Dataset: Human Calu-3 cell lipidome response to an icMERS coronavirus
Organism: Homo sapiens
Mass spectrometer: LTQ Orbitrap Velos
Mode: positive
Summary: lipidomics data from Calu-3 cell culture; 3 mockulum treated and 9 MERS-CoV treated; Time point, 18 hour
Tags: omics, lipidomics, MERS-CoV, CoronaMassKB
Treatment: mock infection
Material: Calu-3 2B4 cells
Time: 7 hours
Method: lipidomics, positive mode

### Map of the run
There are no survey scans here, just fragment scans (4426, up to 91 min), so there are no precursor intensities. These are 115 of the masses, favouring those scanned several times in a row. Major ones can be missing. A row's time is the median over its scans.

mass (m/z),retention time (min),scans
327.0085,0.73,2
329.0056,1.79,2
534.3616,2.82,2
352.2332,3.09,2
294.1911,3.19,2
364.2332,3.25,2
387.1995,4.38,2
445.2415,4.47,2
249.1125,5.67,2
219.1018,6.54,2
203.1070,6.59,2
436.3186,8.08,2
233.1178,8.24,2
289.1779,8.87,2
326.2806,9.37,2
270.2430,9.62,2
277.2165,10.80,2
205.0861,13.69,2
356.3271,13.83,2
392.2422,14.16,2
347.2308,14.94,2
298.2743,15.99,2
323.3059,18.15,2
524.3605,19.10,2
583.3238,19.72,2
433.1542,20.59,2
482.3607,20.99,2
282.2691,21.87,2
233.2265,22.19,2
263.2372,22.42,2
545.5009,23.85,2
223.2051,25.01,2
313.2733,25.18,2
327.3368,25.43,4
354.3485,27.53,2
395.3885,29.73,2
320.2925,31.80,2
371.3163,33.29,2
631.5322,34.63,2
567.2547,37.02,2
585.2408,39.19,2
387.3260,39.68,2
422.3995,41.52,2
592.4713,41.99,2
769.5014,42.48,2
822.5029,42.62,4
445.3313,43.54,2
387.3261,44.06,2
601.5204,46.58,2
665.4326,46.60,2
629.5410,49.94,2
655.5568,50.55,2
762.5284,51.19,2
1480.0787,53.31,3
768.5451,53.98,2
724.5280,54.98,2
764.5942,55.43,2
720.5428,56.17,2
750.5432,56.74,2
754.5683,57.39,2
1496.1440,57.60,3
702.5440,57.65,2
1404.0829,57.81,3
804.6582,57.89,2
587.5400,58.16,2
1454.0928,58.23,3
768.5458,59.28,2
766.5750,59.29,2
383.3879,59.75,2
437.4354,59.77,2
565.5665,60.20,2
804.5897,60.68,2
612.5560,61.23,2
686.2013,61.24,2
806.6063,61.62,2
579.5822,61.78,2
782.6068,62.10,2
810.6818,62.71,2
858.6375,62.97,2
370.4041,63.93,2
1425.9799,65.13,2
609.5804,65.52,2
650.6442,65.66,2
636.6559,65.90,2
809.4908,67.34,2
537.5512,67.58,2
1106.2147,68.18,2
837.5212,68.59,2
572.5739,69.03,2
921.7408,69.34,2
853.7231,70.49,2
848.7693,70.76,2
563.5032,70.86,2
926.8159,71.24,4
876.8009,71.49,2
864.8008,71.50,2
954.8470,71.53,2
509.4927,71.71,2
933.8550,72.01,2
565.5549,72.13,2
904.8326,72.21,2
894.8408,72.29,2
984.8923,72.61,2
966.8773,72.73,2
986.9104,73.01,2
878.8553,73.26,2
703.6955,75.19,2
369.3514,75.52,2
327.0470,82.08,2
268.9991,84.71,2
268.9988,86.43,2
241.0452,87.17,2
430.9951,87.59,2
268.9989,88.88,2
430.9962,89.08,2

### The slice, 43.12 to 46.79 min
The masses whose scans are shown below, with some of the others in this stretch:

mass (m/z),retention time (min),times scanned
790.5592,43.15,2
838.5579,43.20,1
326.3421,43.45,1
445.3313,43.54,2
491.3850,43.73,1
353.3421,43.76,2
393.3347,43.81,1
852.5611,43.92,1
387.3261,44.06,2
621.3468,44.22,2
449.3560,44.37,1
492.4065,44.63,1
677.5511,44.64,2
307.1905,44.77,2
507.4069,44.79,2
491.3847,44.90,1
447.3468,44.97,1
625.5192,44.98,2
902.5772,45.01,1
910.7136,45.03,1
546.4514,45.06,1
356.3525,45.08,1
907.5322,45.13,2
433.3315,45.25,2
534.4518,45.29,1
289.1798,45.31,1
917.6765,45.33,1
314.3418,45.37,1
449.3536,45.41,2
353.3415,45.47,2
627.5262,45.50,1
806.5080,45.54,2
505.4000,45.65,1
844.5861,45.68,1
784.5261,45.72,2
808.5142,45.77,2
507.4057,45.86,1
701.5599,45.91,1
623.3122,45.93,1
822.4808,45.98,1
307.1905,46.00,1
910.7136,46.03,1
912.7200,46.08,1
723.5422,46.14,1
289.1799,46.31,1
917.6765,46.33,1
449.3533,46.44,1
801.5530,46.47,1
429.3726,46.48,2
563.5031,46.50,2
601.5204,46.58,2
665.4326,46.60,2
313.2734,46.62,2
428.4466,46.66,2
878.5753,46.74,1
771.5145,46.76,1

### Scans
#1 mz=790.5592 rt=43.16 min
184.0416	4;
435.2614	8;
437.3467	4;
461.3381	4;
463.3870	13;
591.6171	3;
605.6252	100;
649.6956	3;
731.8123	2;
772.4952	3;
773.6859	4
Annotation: Tentative composition C42H81NO10P+. Estimated probability 0.55.
Annotated peaks: 605.6252: C41H81O2+ loss of CNO8P; 437.3467: C23H49O7+

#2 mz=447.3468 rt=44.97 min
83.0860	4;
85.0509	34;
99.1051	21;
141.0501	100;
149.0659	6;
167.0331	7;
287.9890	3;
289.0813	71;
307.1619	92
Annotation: Tentative composition C28H47O4+. This scan alone may not settle the call. Some main peaks are unassigned, so the spectrum may be mixed.

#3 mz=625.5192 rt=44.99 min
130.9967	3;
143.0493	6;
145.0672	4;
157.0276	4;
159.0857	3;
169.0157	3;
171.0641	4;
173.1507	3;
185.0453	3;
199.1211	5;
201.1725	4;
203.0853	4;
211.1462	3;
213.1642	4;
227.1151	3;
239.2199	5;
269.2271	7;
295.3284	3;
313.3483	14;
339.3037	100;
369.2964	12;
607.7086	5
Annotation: Tentative composition C41H69O4+.

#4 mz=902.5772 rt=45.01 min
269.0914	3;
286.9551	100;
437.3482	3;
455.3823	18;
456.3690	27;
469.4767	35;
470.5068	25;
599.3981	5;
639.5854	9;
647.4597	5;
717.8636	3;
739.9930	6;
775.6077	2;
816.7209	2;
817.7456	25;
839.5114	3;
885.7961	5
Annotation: Composition C47H85NO13P+; not identified further. Another ion of the same compound would help confirm this.

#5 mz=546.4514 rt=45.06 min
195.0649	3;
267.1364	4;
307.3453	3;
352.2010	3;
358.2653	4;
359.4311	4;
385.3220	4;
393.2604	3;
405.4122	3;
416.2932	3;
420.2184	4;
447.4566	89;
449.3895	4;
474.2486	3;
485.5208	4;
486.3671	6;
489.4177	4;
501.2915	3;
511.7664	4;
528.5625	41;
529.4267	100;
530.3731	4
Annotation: Composition C34H60NO4+; not identified further. Estimated probability 0.94.
Annotated peaks: 529.4267: C34H57O4+ loss of NH3; 447.4566: C31H59O+ loss of C3HNO3

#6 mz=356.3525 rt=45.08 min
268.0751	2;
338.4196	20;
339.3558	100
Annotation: Tentative composition C22H46NO2+. Some main peaks are unassigned, so the spectrum may be mixed.

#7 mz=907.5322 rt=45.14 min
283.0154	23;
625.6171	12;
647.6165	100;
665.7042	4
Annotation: Tentative composition C47H81NaO13P+.

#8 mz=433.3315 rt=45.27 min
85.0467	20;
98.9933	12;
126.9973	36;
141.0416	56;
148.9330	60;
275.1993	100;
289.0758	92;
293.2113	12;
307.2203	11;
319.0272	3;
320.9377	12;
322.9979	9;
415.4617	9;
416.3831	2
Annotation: Tentative composition C27H45O4+. This scan alone may not settle the call. Some main peaks are unassigned, so the spectrum may be mixed.

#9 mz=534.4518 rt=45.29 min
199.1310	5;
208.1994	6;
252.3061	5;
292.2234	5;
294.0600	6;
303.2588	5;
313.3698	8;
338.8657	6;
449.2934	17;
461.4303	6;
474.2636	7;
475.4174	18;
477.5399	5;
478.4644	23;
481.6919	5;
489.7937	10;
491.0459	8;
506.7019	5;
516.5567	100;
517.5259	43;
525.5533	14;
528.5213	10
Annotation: Tentative composition C33H60NO4+. This scan alone may not settle the call. Some main peaks are unassigned, so the spectrum may be mixed.

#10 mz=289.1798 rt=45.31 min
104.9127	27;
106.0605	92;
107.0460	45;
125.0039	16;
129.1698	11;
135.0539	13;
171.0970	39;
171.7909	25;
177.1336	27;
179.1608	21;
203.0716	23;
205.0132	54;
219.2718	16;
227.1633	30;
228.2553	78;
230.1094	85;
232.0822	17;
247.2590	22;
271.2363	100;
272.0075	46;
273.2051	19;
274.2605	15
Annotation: Tentative composition C18H25O3+. Some main peaks are unassigned, so the spectrum may be mixed.

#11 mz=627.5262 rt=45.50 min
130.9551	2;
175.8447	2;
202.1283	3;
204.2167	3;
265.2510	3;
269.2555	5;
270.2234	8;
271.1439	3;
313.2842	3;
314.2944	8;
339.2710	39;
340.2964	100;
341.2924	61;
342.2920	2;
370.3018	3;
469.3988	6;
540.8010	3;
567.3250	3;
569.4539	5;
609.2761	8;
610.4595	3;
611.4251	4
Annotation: Tentative composition C41H69O4+. What was isolated is the M+2 isotope of that ion. Estimated probability 0.52.

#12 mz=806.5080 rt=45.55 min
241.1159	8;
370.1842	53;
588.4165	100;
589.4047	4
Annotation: Likely formula C48H69N3O6 ([M+Na]+, ion C48H69N3NaO6+). This scan alone may not settle the call. Estimated probability 0.75.
Annotated peaks: 241.1159: C9H18N2NaO4+

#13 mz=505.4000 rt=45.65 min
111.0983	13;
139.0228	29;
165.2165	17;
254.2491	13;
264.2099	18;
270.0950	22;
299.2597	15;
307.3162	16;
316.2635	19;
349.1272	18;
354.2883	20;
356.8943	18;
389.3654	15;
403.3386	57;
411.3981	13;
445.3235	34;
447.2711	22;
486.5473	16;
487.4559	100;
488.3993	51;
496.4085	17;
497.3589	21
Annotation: Tentative composition C30H53N2O4+. This scan alone may not settle the call.

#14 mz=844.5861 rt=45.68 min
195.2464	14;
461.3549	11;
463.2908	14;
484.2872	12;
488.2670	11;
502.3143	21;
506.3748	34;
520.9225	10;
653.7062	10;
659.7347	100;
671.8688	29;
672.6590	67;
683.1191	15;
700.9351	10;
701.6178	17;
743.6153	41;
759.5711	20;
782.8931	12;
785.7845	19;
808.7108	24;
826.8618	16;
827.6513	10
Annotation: Tentative composition C49H83NO8P+.

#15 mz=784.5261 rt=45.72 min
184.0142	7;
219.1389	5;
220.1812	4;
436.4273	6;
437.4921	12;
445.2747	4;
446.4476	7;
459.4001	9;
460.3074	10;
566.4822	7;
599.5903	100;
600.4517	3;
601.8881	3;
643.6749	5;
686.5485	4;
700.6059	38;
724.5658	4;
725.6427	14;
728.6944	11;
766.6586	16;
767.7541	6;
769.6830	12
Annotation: Tentative composition C48H70N3O6+. Another ion of the same compound would help confirm this. Some main peaks are unassigned, so the spectrum may be mixed.

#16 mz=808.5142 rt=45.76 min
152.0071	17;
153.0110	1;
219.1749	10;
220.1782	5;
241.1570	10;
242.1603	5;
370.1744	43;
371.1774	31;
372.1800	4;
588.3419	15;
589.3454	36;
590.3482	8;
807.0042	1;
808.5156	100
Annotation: Tentative composition C48H69N3NaO6+. What was isolated is the M+2 isotope of that ion. Estimated probability 0.61.

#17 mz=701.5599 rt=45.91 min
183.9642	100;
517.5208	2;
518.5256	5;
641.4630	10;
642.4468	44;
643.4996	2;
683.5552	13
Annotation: Tentative composition C39H78N2O6P+. This scan alone may not settle the call. Some main peaks are unassigned, so the spectrum may be mixed.

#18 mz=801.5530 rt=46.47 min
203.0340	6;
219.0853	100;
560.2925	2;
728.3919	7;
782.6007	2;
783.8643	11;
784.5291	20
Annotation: Likely formula C48H69N3O6 ([M+NH4]+, ion C48H73N4O6+). Another ion of the same compound would help confirm this. Estimated probability 0.71.
Annotated peaks: 784.5291: C48H70N3O6+ loss of NH3; 203.0340: C11H7O4+

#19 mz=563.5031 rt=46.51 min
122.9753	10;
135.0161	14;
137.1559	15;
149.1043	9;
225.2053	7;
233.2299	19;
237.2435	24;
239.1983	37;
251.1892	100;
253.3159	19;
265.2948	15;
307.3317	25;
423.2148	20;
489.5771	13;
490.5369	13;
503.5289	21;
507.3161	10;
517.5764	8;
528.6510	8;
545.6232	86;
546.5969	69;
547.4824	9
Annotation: Composition C36H67O4+; not identified further. This scan alone may not settle the call.

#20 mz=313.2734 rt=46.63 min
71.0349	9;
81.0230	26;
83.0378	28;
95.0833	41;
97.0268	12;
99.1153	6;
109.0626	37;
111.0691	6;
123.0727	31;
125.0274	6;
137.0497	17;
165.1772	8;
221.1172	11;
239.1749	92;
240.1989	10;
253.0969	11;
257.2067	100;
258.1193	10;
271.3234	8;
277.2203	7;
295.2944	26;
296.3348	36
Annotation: Composition C19H37O3+; not identified further. This scan alone may not settle the call. Some main peaks are unassigned, so the spectrum may be mixed.

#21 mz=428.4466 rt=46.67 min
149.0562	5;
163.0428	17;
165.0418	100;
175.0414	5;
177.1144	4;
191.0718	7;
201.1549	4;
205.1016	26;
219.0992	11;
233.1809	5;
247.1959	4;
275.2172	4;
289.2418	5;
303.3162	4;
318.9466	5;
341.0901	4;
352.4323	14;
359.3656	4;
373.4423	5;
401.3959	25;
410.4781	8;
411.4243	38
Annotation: Composition C27H58NO2+; not identified further. This scan alone may not settle the call.

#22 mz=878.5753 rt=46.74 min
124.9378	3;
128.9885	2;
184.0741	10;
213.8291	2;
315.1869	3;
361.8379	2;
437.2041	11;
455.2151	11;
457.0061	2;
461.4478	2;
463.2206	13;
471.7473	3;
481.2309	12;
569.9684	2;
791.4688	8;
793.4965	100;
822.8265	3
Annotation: Tentative composition C45H85NO13P+. Another ion of the same compound would help confirm this.

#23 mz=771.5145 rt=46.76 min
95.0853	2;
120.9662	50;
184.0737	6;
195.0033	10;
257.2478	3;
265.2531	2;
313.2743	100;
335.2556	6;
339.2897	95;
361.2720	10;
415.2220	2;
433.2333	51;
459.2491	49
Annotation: Tentative composition C40H77NaO10P+.
Annotated peaks: 459.2491: C21H41NaO7P+; 433.2333: C19H39NaO7P+; 361.2720: C21H38NaO3+; 339.2897: C21H39O3+; 335.2556: C19H36NaO3+; 313.2743: C19H37O3+; 195.0033: C3H9NaO6P+

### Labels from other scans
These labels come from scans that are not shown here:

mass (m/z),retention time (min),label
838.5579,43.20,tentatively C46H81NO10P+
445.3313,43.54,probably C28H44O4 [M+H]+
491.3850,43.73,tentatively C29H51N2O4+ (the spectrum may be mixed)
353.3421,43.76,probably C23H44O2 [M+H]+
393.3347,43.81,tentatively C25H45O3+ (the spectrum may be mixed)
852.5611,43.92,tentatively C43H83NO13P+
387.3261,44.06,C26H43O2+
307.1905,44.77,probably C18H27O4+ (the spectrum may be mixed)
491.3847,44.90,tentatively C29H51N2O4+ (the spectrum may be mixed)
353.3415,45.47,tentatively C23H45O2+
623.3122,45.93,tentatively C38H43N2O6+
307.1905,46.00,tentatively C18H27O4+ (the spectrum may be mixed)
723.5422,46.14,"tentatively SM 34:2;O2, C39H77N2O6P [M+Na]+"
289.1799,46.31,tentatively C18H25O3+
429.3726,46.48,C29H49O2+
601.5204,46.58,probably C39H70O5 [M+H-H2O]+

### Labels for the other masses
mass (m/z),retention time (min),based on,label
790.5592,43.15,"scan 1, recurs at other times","tentatively C42H81NO10P+ (perhaps background, or a peak's tail)"
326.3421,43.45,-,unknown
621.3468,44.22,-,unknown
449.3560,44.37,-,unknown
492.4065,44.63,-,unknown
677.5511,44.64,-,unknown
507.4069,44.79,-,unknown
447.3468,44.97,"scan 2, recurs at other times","tentatively C28H47O4+ (the spectrum may be mixed) (perhaps background, or a peak's tail)"
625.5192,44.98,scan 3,tentatively C41H69O4+
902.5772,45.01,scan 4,probably C47H85NO13P+
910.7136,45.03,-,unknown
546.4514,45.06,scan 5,C34H60NO4+
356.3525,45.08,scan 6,tentatively C22H46NO2+ (the spectrum may be mixed)
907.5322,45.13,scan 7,tentatively C47H81NaO13P+
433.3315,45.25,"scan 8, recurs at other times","tentatively C27H45O4+ (the spectrum may be mixed) (perhaps background, or a peak's tail)"
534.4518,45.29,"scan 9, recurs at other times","tentatively C33H60NO4+ (the spectrum may be mixed) (perhaps background, or a peak's tail)"
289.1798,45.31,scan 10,tentatively C18H25O3+ (the spectrum may be mixed)
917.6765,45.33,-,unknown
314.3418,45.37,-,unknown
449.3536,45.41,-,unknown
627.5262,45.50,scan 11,perhaps an isotope peak of C41H69O4+
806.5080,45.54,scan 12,probably C48H69N3O6 [M+Na]+
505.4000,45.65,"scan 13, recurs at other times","tentatively C30H53N2O4+ (perhaps background, or a peak's tail)"
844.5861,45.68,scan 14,tentatively C49H83NO8P+
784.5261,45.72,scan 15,tentatively C48H70N3O6+ (the spectrum may be mixed)
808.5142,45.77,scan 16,perhaps an isotope peak of C48H69N3NaO6+
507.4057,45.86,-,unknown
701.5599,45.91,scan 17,tentatively C39H78N2O6P+ (the spectrum may be mixed)
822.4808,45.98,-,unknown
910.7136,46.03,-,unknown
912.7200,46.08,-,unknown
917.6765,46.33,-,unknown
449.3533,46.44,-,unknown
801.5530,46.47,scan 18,probably C48H69N3O6 [M+NH4]+
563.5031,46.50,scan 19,probably C36H67O4+
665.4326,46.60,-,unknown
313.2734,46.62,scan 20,probably C19H37O3+ (the spectrum may be mixed)
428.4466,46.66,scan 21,probably C27H58NO2+
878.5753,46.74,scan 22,tentatively C45H85NO13P+
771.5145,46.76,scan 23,tentatively C40H77NaO10P+